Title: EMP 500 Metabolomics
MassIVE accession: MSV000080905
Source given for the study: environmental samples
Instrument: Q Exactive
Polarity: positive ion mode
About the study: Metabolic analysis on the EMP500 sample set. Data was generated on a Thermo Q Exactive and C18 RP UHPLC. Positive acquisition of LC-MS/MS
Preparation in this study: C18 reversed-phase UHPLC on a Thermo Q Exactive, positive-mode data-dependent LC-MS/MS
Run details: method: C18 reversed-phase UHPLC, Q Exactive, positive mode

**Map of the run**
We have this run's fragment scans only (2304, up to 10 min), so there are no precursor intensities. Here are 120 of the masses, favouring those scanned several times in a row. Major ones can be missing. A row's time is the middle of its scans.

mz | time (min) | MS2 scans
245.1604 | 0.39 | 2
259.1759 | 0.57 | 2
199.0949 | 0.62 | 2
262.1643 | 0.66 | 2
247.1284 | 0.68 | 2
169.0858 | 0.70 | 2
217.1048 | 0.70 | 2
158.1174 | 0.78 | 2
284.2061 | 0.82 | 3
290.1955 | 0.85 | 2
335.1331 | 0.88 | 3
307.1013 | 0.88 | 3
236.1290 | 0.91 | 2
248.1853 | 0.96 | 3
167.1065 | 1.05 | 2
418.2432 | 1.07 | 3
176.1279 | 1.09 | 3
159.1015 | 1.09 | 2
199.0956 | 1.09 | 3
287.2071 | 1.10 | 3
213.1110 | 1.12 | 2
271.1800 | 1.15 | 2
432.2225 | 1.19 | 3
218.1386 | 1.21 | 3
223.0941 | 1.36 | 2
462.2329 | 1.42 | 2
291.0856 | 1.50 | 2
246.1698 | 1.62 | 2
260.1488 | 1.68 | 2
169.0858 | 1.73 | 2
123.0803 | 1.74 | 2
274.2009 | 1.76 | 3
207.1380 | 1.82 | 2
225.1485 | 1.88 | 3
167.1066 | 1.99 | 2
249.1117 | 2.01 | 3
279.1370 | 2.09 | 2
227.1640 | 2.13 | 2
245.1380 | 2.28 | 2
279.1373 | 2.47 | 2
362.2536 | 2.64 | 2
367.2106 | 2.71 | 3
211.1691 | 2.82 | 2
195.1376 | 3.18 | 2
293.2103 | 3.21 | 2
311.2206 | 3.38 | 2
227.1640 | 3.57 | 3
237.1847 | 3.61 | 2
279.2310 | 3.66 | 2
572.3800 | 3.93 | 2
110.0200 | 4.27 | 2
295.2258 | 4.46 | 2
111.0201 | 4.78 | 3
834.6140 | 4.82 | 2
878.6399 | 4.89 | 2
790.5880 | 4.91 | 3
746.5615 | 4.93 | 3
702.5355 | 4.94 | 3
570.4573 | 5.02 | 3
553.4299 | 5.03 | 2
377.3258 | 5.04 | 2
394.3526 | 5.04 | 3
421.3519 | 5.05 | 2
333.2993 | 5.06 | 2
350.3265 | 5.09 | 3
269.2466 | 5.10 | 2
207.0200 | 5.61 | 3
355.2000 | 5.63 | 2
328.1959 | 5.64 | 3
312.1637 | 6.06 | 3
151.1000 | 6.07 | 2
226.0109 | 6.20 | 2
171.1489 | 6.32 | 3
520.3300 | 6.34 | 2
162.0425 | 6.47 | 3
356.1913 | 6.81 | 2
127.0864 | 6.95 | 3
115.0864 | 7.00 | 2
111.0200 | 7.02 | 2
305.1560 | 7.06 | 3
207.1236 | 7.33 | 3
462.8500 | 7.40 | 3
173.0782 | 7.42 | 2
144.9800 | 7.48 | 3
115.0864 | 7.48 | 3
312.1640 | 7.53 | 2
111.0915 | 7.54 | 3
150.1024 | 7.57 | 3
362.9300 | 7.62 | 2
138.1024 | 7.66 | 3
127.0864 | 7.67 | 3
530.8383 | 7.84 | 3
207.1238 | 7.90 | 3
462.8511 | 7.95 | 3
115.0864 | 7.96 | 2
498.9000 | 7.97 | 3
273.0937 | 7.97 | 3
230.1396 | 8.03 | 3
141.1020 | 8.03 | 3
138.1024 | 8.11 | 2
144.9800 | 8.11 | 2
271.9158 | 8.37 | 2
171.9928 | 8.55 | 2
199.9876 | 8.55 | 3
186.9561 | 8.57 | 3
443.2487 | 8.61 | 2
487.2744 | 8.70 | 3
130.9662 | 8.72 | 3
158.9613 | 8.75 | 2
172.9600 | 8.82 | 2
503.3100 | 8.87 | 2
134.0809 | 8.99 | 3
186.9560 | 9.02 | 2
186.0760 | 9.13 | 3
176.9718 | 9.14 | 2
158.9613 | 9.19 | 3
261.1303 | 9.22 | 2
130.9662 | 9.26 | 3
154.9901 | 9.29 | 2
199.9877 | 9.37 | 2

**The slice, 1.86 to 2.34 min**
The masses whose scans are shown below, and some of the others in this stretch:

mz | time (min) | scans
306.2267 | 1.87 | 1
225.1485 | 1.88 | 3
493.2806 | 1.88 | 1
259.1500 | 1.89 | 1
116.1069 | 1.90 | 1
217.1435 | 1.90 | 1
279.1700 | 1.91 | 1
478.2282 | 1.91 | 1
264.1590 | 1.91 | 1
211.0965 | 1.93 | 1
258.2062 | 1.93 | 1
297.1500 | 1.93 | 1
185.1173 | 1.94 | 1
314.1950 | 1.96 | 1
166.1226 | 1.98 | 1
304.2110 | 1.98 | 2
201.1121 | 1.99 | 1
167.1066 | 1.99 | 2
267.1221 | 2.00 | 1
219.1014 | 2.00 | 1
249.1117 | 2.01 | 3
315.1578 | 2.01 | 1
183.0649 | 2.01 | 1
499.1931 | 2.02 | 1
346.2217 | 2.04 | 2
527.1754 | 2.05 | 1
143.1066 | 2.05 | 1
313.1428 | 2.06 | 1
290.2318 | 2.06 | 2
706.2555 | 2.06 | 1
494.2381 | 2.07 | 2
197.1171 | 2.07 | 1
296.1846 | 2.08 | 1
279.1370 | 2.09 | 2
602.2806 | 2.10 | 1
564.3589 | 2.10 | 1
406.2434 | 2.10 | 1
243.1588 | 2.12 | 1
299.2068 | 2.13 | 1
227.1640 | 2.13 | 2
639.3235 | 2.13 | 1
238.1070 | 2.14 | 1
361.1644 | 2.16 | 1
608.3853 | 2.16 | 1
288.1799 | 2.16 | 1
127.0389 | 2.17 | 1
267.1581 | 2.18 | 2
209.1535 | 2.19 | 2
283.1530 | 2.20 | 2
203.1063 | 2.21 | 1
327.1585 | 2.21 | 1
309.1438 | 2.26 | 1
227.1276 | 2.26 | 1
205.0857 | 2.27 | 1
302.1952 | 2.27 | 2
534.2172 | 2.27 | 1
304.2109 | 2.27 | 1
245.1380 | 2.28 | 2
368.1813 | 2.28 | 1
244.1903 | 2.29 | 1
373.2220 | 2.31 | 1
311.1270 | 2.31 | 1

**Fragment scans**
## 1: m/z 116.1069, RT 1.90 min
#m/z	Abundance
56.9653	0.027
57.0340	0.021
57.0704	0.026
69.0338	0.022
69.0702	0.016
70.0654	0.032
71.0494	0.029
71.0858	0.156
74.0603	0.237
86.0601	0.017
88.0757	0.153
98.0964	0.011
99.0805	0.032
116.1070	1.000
Ion formula C6H14NO+; adduct and structure open. Likely class: Fatty Acyls.
Peak formulas, by exact mass:
57.0340 C3H5O+ loss of C3H9N
57.0704 C4H9+ loss of C2H5NO
69.0702 C5H9+ loss of CH5NO
70.0654 C4H8N+ loss of C2H6O
71.0494 C4H7O+ loss of C2H7N
71.0858 C5H11+ loss of CH3NO
74.0603 C3H8NO+ loss of C3H6
86.0601 C4H8NO+ loss of C2H6
88.0757 C4H10NO+ loss of C2H4
98.0964 C6H12N+ loss of H2O
99.0805 C6H11O+ loss of NH3
116.1070 C6H14NO+ (precursor)

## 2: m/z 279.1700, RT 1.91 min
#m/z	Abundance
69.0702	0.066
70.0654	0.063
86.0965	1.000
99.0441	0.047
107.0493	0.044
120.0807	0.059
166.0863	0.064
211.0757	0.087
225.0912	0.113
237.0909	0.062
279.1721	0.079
C15H23N2O3+; most likely C15H22N2O3 as [M+H]+. No structure assigned. Likely class: Carboxylic acids and derivatives.
Peak formulas, by exact mass:
69.0702 C5H9+
70.0654 C4H8N+
86.0965 C5H12N+
99.0441 C5H7O2+
107.0493 C7H7O+
120.0807 C8H10N+
166.0863 C9H12NO2+
279.1721 C15H23N2O3+ (precursor)

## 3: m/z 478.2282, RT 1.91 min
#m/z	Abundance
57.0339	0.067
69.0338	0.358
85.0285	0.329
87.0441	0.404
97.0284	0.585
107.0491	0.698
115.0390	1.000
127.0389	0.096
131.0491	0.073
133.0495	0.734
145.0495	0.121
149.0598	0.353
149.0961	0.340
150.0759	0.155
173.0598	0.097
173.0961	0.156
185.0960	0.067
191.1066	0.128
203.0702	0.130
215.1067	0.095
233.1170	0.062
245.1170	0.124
[M+NH4]+ of C21H32O11; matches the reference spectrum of CC(CCc1ccc(O)cc1)OC1OC(COC2OCC(O)(CO)C2O)C(O)C(O)C1O. No standard was run, so an isomer is possible.
Peak formulas, by exact mass:
57.0339 C3H5O+
69.0338 C4H5O+
85.0285 C4H5O2+
87.0441 C4H7O2+
97.0284 C5H5O2+
107.0491 C7H7O+
115.0390 C5H7O3+
127.0389 C6H7O3+
131.0491 C9H7O+
133.0495 C5H9O4+
145.0495 C6H9O4+
149.0598 C9H9O2+
149.0961 C10H13O+
150.0759 C5H12NO4+
173.0598 C11H9O2+
173.0961 C12H13O+
185.0960 C13H13O+
191.1066 C12H15O2+
203.0702 C12H11O3+
215.1067 C14H15O2+
233.1170 C14H17O3+
245.1170 C15H17O3+

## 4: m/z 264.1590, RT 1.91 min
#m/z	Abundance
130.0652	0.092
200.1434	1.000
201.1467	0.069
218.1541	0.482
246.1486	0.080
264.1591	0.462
C15H22NO3+; most likely C15H21NO3 as [M+H]+. No structure assigned.
Peak formulas, by exact mass:
130.0652 C9H8N+
200.1434 C14H18N+ loss of CH2O2 + H2O
218.1541 C14H20NO+ loss of CH2O2
246.1486 C15H20NO2+ loss of H2O
264.1591 C15H22NO3+ (precursor)

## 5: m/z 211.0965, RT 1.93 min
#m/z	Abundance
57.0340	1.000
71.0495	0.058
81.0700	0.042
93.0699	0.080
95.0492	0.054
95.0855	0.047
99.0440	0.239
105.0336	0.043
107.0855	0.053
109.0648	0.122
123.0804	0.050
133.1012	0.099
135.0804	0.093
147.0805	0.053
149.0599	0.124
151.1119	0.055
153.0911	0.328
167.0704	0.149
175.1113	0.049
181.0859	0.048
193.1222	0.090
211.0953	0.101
Ion formula C11H15O4+; adduct and structure open.
Peak formulas, by exact mass:
57.0340 C3H5O+
71.0495 C4H7O+
81.0700 C6H9+
93.0699 C7H9+
95.0492 C6H7O+
95.0855 C7H11+
99.0440 C5H7O2+
105.0336 C7H5O+
107.0855 C8H11+
109.0648 C7H9O+
123.0804 C8H11O+ loss of C3H4O3
133.1012 C10H13+ loss of CH2O4
135.0804 C9H11O+ loss of C2H4O3
147.0805 C10H11O+ loss of CH2O2 + H2O
149.0599 C9H9O2+ loss of C2H6O2
153.0911 C9H13O2+ loss of C2H2O2
167.0704 C9H11O3+ loss of C2H4O
181.0859 C10H13O3+ loss of CH2O
211.0953 C11H15O4+ (precursor)

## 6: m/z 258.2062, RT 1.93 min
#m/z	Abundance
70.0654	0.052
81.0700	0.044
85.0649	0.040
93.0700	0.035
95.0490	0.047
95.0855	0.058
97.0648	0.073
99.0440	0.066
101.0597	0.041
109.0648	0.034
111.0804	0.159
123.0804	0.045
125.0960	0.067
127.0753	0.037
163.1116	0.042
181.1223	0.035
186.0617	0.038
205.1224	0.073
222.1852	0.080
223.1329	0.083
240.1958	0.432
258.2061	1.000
C14H28NO3+; most likely C14H27NO3 as [M+H]+. No structure assigned.
Peak formulas, by exact mass:
70.0654 C4H8N+
81.0700 C6H9+
85.0649 C5H9O+
93.0700 C7H9+
95.0490 C6H7O+
95.0855 C7H11+
97.0648 C6H9O+
99.0440 C5H7O2+
101.0597 C5H9O2+
109.0648 C7H9O+
111.0804 C7H11O+
123.0804 C8H11O+
125.0960 C8H13O+
127.0753 C7H11O2+
163.1116 C11H15O+
181.1223 C11H17O2+
222.1852 C14H24NO+ loss of 2 H2O
240.1958 C14H26NO2+ loss of H2O
258.2061 C14H28NO3+ (precursor)
Structure candidates for C14H27NO3 [M+H]+, most likely first:
CC1NC(CCCCCCCC(=O)O)CCC1O, p=0.12
something else, p=0.88

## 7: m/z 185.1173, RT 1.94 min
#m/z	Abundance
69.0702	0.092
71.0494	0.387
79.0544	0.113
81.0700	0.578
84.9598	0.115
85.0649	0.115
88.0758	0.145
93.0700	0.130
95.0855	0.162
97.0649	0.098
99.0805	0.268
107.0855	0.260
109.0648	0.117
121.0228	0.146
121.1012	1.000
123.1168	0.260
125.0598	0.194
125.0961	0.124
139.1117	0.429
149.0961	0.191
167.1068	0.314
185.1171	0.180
C10H17O3+; most likely C10H16O3 as [M+H]+. No structure assigned.
Peak formulas, by exact mass:
69.0702 C5H9+
71.0494 C4H7O+
79.0544 C6H7+
81.0700 C6H9+
85.0649 C5H9O+
93.0700 C7H9+ loss of C3H8O3
95.0855 C7H11+ loss of C3H6O3
97.0649 C6H9O+ loss of C4H8O2
99.0805 C6H11O+ loss of C4H6O2
107.0855 C8H11+ loss of C2H6O3
109.0648 C7H9O+ loss of C3H8O2
121.1012 C9H13+ loss of CH2O2 + H2O
123.1168 C9H15+ loss of CH2O3
125.0598 C7H9O2+ loss of C3H8O
125.0961 C8H13O+ loss of C2H4O2
139.1117 C9H15O+ loss of CH2O2
149.0961 C10H13O+ loss of 2 H2O
167.1068 C10H15O2+ loss of H2O
185.1171 C10H17O3+ (precursor)

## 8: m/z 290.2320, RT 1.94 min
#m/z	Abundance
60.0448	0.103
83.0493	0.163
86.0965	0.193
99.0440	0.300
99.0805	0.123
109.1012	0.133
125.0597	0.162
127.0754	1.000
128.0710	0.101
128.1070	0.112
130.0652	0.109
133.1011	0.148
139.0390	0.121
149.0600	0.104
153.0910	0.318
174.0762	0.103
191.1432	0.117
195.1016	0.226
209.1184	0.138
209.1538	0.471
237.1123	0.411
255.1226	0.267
Best ion formula, uncertain: C15H32NO4+.
Peak formulas, by exact mass:
83.0493 C5H7O+
99.0440 C5H7O2+
99.0805 C6H11O+
109.1012 C8H13+
125.0597 C7H9O2+
127.0754 C7H11O2+
133.1011 C10H13+
153.0910 C9H13O2+
191.1432 C13H19O+
209.1538 C13H21O2+

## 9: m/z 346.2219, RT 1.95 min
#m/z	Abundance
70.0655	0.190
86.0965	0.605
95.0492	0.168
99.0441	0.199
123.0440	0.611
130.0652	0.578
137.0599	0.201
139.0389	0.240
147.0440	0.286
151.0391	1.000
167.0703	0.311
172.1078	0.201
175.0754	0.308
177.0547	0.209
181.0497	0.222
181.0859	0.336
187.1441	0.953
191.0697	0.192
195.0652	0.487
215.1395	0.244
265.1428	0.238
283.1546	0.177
Best ion formula, uncertain: C17H32NO6+. This scan alone may not settle the call.
Peak formulas, by exact mass:
95.0492 C6H7O+
99.0441 C5H7O2+
123.0440 C7H7O2+
137.0599 C8H9O2+
139.0389 C7H7O3+
147.0440 C9H7O2+
151.0391 C8H7O3+
167.0703 C9H11O3+
175.0754 C11H11O2+
177.0547 C10H9O3+
181.0497 C9H9O4+
181.0859 C10H13O3+
265.1428 C15H21O4+
283.1546 C15H23O5+

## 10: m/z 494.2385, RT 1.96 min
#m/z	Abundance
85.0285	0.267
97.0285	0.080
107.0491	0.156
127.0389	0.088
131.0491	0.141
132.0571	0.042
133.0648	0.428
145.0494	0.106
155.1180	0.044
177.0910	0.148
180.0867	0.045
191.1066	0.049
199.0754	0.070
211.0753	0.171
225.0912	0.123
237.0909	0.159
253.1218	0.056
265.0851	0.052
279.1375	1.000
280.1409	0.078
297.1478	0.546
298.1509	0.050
C25H36NO9+; most likely C25H32O9 as [M+NH4]+. No structure assigned. Likely class: Lignan glycosides.
Peak formulas, by exact mass:
85.0285 C4H5O2+
97.0285 C5H5O2+
107.0491 C7H7O+
127.0389 C6H7O3+
131.0491 C9H7O+
133.0648 C9H9O+
145.0494 C6H9O4+
177.0910 C11H13O2+
180.0867 C6H14NO5+
191.1066 C12H15O2+
199.0754 C13H11O2+
211.0753 C14H11O2+
225.0912 C15H13O2+
237.0909 C16H13O2+
253.1218 C17H17O2+
265.0851 C17H13O3+
297.1478 C19H21O3+
Structure candidates for C25H32O9 [M+NH4]+, most likely first:
OCC1OC(Oc2ccc3cc2Oc2ccc(cc2)CCC(O)CC(O)CC3)C(O)C(O)C1O (in silico), p=0.10
something else, p=0.90

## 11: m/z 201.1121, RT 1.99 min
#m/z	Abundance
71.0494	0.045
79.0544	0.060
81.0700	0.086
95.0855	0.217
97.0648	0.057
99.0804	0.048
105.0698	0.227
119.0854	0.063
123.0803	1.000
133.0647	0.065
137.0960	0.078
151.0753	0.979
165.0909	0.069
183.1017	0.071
C10H17O4+; most likely C10H16O4 as [M+H]+. No structure assigned.
Peak formulas, by exact mass:
71.0494 C4H7O+
79.0544 C6H7+
81.0700 C6H9+
95.0855 C7H11+
97.0648 C6H9O+
99.0804 C6H11O+
105.0698 C8H9+
119.0854 C9H11+
123.0803 C8H11O+ loss of C2H6O3
133.0647 C9H9O+
137.0960 C9H13O+ loss of CH2O2 + H2O
151.0753 C9H11O2+
165.0909 C10H13O2+ loss of 2 H2O
183.1017 C10H15O3+ loss of H2O
Structure candidates for C10H16O4 [M+H]+, most likely first:
COC(=O)C1C(CC=O)CC(O)C1C, p=0.13
COC(=O)C1CC2CCC1C(O)C2O, p=0.05
2-(4-methoxycarbonylcyclohexyl)acetic acid, COC(=O)C1CCC(CC(=O)O)CC1, p=0.04
methyl 5-(5-oxooxolan-2-yl)pentanoate, COC(=O)CCCCC1CCC(=O)O1, p=0.03
something else, p=0.75

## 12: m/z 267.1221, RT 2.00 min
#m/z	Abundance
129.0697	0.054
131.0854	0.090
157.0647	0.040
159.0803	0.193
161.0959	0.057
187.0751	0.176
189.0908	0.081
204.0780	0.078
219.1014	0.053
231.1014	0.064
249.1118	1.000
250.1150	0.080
C14H19O5+; most likely C14H18O5 as [M+H]+. No structure assigned.
Peak formulas, by exact mass:
129.0697 C10H9+
131.0854 C10H11+
157.0647 C11H9O+
159.0803 C11H11O+
161.0959 C11H13O+
187.0751 C12H11O2+
189.0908 C12H13O2+ loss of C2H6O3
219.1014 C13H15O3+ loss of CH4O2
231.1014 C14H15O3+ loss of 2 H2O
249.1118 C14H17O4+ loss of H2O

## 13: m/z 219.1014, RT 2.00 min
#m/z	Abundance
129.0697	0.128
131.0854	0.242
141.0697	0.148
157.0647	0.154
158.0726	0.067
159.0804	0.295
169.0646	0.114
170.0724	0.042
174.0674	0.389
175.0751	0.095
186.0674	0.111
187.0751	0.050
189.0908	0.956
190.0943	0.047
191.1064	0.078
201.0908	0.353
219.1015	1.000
Ion formula C13H15O3+; adduct and structure open.
Peak formulas, by exact mass:
129.0697 C10H9+ loss of C3H6O3
131.0854 C10H11+ loss of C3H4O3
141.0697 C11H9+ loss of C2H6O3
157.0647 C11H9O+ loss of C2H6O2
159.0804 C11H11O+ loss of C2H4O2
169.0646 C12H9O+
174.0674 C11H10O2+•
175.0751 C11H11O2+ loss of C2H4O
186.0674 C12H10O2+•
187.0751 C12H11O2+ loss of CH4O
189.0908 C12H13O2+ loss of CH2O
191.1064 C12H15O2+ loss of CO
201.0908 C13H13O2+ loss of H2O
219.1015 C13H15O3+ (precursor)

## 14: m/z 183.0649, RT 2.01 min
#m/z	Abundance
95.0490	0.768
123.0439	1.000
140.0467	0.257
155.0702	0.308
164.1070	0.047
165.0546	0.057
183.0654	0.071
C9H11O4+; most likely C9H10O4 as [M+H]+. No structure assigned.
Peak formulas, by exact mass:
95.0490 C6H7O+ loss of C3H4O3
123.0439 C7H7O2+ loss of C2H4O2
140.0467 C7H8O3+•
155.0702 C8H11O3+ loss of CO
165.0546 C9H9O3+ loss of H2O
183.0654 C9H11O4+ (precursor)
Structure candidates for C9H10O4 [M+H]+, most likely first:
Syringaldehyde, COc1cc(C=O)cc(OC)c1O, p=0.29
5-hydroxy-2,4-dimethoxybenzaldehyde, COc1cc(OC)c(C=O)cc1O, p=0.03
4-hydroxy-2,5-dimethoxybenzaldehyde, COc1cc(C=O)c(OC)cc1O, p=0.03
something else, p=0.65

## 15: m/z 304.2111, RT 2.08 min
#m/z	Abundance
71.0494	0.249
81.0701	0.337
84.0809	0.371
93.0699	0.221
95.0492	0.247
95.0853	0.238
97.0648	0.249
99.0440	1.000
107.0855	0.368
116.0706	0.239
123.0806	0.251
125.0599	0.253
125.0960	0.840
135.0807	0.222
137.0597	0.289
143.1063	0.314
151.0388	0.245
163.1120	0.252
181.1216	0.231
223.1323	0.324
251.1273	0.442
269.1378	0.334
Probably CAR 8:0;O, C15H29NO5, as [M+H]+. This scan alone may not settle the call.
Peak formulas, by exact mass:
71.0494 C4H7O+
81.0701 C6H9+
84.0809 C5H10N+
93.0699 C7H9+
95.0492 C6H7O+
95.0853 C7H11+
97.0648 C6H9O+
99.0440 C5H7O2+
107.0855 C8H11+
116.0706 C5H10NO2+
123.0806 C8H11O+
125.0599 C7H9O2+
125.0960 C8H13O+
135.0807 C9H11O+
137.0597 C8H9O2+
143.1063 C8H15O2+
151.0388 C8H7O3+
163.1120 C11H15O+
223.1323 C13H19O3+

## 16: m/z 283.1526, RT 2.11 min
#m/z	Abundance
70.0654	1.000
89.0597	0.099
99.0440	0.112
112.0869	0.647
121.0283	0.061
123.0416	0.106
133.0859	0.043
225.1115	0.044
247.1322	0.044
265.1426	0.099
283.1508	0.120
Fragments with one fitting formula: 112.0869 C5H10N3+, 99.0440 C5H7O2+, 89.0597 C4H9O2+, 70.0654 C4H8N+. Commonly read as 70.0654 (proline immonium), though other structures fit.

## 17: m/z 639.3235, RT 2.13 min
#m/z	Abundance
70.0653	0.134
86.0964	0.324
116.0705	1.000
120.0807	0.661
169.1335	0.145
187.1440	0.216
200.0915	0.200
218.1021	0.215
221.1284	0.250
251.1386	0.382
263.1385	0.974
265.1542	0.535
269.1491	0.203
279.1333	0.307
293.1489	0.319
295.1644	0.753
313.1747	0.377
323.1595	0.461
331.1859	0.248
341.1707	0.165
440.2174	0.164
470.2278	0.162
C30H47N4O11+; most likely C30H46N4O11 as [M+H]+. No structure assigned. Likely class: Carboxylic acids and derivatives.
Peak formulas, by exact mass:
70.0653 C4H8N+
86.0964 C5H12N+
116.0705 C5H10NO2+
120.0807 C8H10N+
169.1335 C9H17N2O+
187.1440 C9H19N2O2+
200.0915 C9H14NO4+
218.1021 C9H16NO5+
221.1284 C12H17N2O2+
251.1386 C13H19N2O3+
263.1385 C14H19N2O3+
265.1542 C14H21N2O3+
269.1491 C13H21N2O4+
279.1333 C14H19N2O4+
293.1489 C15H21N2O4+
295.1644 C15H23N2O4+
313.1747 C15H25N2O5+
323.1595 C16H23N2O5+
331.1859 C15H27N2O6+
341.1707 C16H25N2O6+
Structure candidates for C30H46N4O11 [M+H]+, most likely first:
CC(C)CC(NC(=O)C(NCC(=O)C(O)C(O)C(O)CO)C(C)O)C(=O)NC(Cc1ccccc1)C(=O)N1CCCC1C(=O)O (in silico), p=0.18
something else, p=0.82

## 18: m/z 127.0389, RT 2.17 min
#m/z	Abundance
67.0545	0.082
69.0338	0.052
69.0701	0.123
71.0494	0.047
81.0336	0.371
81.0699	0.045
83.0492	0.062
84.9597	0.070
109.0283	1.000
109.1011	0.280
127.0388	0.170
Ion formula C6H7O3+; adduct and structure open. This scan alone may not settle the call.
Peak formulas, by exact mass:
69.0338 C4H5O+ loss of C2H2O2
71.0494 C4H7O+ loss of C2O2
81.0336 C5H5O+ loss of CH2O2
83.0492 C5H7O+ loss of CO2
109.0283 C6H5O2+ loss of H2O
127.0388 C6H7O3+ (precursor)

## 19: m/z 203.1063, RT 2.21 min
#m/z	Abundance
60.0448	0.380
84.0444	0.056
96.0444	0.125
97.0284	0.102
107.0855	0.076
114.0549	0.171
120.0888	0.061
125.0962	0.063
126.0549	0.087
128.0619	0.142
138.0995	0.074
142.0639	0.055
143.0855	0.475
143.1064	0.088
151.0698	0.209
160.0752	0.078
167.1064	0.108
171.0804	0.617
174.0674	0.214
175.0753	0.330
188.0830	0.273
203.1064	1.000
Ion formula C13H15O2+; adduct and structure open.
Peak formulas, by exact mass:
97.0284 C5H5O2+
107.0855 C8H11+ loss of C5H4O2
128.0619 C10H8+•
143.0855 C11H11+ loss of C2H4O2
171.0804 C12H11O+ loss of CH4O
174.0674 C11H10O2+•
175.0753 C11H11O2+ loss of C2H4
188.0830 C12H12O2+•
203.1064 C13H15O2+ (precursor)

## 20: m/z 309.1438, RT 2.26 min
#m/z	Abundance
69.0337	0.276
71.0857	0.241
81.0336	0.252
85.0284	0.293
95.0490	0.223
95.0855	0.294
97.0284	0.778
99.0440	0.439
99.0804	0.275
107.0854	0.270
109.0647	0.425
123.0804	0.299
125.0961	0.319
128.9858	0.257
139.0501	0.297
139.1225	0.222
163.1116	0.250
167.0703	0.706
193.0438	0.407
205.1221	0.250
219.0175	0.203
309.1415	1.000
Tentative formulas, best first: C15H21N2O5+ 0.55. The first would be C15H20N2O5 as [M+H]+. Assuming C15H21N2O5+: fragment formulas: 205.1221 C13H17O2+, 167.0703 C9H11O3+, 163.1116 C11H15O+, 139.1225 C8H15N2+, 139.0501 C6H7N2O2+, 125.0961 C8H13O+, 123.0804 C8H11O+, 109.0647 C7H9O+, 107.0854 C8H11+, 99.0804 C6H11O+, 99.0440 C5H7O2+, 97.0284 C5H5O2+, 95.0855 C7H11+, 95.0490 C6H7O+, 85.0284 C4H5O2+, 81.0336 C5H5O+, 71.0857 C5H11+, 69.0337 C4H5O+.

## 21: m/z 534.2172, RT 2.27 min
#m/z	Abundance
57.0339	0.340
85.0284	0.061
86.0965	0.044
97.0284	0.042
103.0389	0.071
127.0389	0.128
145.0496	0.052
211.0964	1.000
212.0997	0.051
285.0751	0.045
C23H36NO13+; most likely C23H32O13 as [M+NH4]+. No structure assigned.
Peak formulas, by exact mass:
57.0339 C3H5O+
85.0284 C4H5O2+
97.0284 C5H5O2+
103.0389 C4H7O3+
127.0389 C6H7O3+
145.0496 C6H9O4+
211.0964 C11H15O4+
285.0751 C16H13O5+

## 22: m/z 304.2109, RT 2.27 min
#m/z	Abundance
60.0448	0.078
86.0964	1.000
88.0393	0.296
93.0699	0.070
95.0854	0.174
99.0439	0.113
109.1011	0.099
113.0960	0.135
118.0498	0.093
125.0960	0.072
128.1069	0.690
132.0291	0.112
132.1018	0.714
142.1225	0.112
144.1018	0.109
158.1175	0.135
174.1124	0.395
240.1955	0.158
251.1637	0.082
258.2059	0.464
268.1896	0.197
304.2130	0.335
C15H30NO5+; most likely C15H29NO5 as [M+H]+. No structure assigned. Likely class: Carboxylic acids and derivatives.
Peak formulas, by exact mass:
60.0448 C2H6NO+
86.0964 C5H12N+
88.0393 C3H6NO2+
93.0699 C7H9+
95.0854 C7H11+
99.0439 C5H7O2+
109.1011 C8H13+
113.0960 C7H13O+
118.0498 C4H8NO3+
125.0960 C8H13O+
128.1069 C7H14NO+
132.0291 C4H6NO4+
132.1018 C6H14NO2+
142.1225 C8H16NO+
144.1018 C7H14NO2+
158.1175 C8H16NO2+
174.1124 C8H16NO3+
240.1955 C14H26NO2+ loss of CH2O2 + H2O
251.1637 C15H23O3+ loss of 2 H2O + NH3
258.2059 C14H28NO3+ loss of CH2O2
268.1896 C15H26NO3+ loss of 2 H2O
304.2130 C15H30NO5+ (precursor)

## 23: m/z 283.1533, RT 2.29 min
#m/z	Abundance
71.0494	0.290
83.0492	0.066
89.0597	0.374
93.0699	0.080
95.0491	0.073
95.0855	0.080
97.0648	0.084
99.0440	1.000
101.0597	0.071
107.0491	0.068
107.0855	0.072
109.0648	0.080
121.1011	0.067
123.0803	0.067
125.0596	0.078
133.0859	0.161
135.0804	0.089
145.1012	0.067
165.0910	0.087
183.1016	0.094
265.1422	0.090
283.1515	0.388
Ion formula C15H23O5+; adduct and structure open. This scan alone may not settle the call.
Peak formulas, by exact mass:
71.0494 C4H7O+
83.0492 C5H7O+
89.0597 C4H9O2+
93.0699 C7H9+
95.0491 C6H7O+
95.0855 C7H11+
97.0648 C6H9O+
99.0440 C5H7O2+
101.0597 C5H9O2+
107.0491 C7H7O+
107.0855 C8H11+
109.0648 C7H9O+
121.1011 C9H13+
123.0803 C8H11O+
125.0596 C7H9O2+
133.0859 C6H13O3+
135.0804 C9H11O+
145.1012 C11H13+
165.0910 C10H13O2+
183.1016 C10H15O3+
265.1422 C15H21O4+ loss of H2O
283.1515 C15H23O5+ (precursor)

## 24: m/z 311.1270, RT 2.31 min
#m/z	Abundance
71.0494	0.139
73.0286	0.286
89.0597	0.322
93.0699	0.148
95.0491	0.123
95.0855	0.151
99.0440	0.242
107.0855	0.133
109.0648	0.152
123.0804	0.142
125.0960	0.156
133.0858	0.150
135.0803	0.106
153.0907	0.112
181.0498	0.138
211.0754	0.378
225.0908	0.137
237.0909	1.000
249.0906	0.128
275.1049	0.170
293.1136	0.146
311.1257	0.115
C19H19O4+; most likely C19H18O4 as [M+H]+. No structure assigned.
Peak formulas, by exact mass:
71.0494 C4H7O+
73.0286 C3H5O2+
93.0699 C7H9+
95.0491 C6H7O+
95.0855 C7H11+
99.0440 C5H7O2+
107.0855 C8H11+
109.0648 C7H9O+
123.0804 C8H11O+
125.0960 C8H13O+
135.0803 C9H11O+
153.0907 C9H13O2+
181.0498 C9H9O4+
211.0754 C14H11O2+
225.0908 C15H13O2+ loss of C4H6O2
237.0909 C16H13O2+ loss of C3H6O2
249.0906 C17H13O2+ loss of C2H6O2
311.1257 C19H19O4+ (precursor)
Structure candidates for C19H18O4 [M+H]+, most likely first:
O=C1C=CCCc2ccc(O)c(c2)-c2cc(ccc2O)CC1O, p=0.04
O=C1Cc2ccc(O)c(c2)-c2cc(ccc2O)CCCC2OC12, p=0.04
O=C1CCc2ccc(O)c(c2)-c2cc(ccc2O)CCC2OC12, p=0.04
O=C1C=CC(O)Cc2ccc(O)c(c2)-c2cc(ccc2O)CC1, p=0.03
something else, p=0.85

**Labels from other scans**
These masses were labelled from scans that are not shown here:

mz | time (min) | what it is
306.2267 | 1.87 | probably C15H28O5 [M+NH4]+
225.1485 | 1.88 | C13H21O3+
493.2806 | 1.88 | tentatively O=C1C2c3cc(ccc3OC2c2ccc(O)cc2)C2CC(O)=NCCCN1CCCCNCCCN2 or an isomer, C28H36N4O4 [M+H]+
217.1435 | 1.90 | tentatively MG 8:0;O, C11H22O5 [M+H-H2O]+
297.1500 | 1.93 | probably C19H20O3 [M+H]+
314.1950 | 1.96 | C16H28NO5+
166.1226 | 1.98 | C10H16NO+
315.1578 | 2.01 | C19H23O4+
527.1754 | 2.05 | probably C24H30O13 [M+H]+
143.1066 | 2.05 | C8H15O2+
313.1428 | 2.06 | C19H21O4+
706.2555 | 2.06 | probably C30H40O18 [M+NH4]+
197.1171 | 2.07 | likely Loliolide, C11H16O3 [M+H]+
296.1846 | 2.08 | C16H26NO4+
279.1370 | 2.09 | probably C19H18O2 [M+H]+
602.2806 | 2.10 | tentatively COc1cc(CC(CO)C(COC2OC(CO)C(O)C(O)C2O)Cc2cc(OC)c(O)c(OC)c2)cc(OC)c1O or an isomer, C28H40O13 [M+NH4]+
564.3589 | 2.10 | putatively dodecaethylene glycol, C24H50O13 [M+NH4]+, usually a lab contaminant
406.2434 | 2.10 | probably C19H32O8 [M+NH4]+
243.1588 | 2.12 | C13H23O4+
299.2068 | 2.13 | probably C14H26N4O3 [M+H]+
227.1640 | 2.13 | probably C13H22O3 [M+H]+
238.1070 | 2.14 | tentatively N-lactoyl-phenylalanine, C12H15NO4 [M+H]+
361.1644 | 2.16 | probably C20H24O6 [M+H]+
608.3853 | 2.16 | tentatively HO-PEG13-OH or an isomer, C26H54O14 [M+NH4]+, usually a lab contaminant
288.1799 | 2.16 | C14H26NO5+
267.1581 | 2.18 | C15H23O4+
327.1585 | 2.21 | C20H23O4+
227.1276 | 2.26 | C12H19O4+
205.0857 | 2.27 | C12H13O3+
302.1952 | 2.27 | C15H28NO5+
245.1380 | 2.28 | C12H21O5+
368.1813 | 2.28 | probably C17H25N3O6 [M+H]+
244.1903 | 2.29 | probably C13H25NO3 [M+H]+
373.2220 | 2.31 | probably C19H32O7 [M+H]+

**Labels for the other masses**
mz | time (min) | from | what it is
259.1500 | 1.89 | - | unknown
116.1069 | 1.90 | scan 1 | C6H14NO+
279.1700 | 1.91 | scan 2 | probably C15H22N2O3 [M+H]+
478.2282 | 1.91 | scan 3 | putatively CC(CCc1ccc(O)cc1)OC1OC(COC2OCC(O)(CO)C2O)C(O)C(O)C1O or an isomer, C21H32O11 [M+NH4]+
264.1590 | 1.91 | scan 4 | probably C15H21NO3 [M+H]+
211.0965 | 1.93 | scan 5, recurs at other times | C11H15O4+ (perhaps background, or a peak's tail)
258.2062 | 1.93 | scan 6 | probably C14H27NO3 [M+H]+
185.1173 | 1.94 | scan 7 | probably C10H16O3 [M+H]+
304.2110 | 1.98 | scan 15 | likely CAR 8:0;O, C15H29NO5 [M+H]+
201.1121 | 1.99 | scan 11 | probably C10H16O4 [M+H]+
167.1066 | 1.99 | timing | probably [M+H-H2O]+ of the molecule that gives 185.1173 (C10H16O3)
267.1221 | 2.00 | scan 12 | probably C14H18O5 [M+H]+
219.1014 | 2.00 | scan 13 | C13H15O3+
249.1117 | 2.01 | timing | probably [M+H-H2O]+ of the molecule that gives 267.1221 (C14H18O5)
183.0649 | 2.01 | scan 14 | probably C9H10O4 [M+H]+
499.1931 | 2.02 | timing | probably [M+Na]+ of the molecule that gives 494.2381 (C25H32O9)
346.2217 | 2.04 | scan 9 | tentatively C17H32NO6+
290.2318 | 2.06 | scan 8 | tentatively C15H32NO4+
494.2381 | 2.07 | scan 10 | probably C25H32O9 [M+NH4]+
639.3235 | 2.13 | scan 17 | probably C30H46N4O11 [M+H]+
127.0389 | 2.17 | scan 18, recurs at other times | probably C6H7O3+ (perhaps background, or a peak's tail)
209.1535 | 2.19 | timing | probably [M+H-H2O]+ of the molecule that gives 227.1640 (C13H22O3)
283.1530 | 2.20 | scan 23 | probably C15H23O5+
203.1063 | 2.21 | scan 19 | C13H15O2+
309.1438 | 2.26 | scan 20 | unknown
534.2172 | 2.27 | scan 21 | probably C23H32O13 [M+NH4]+
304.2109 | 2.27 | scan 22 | probably C15H29NO5 [M+H]+
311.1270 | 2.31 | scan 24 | probably C19H18O4 [M+H]+

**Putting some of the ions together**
- At 1.94 min, 2 masses probably come from one molecule, C10H16O3: 185.1173 [M+H]+ and 167.1066 [M+H-H2O]+.
- At 2.00 min, 2 masses probably come from one molecule, C14H18O5: 267.1221 [M+H]+ and 249.1117 [M+H-H2O]+.
- At 2.07 min, 2 masses probably come from one molecule, C25H32O9: 494.2381 [M+NH4]+ and 499.1931 [M+Na]+.
- At 2.13 min, 2 masses probably come from one molecule, C13H22O3: 227.1640 [M+H]+ and 209.1535 [M+H-H2O]+.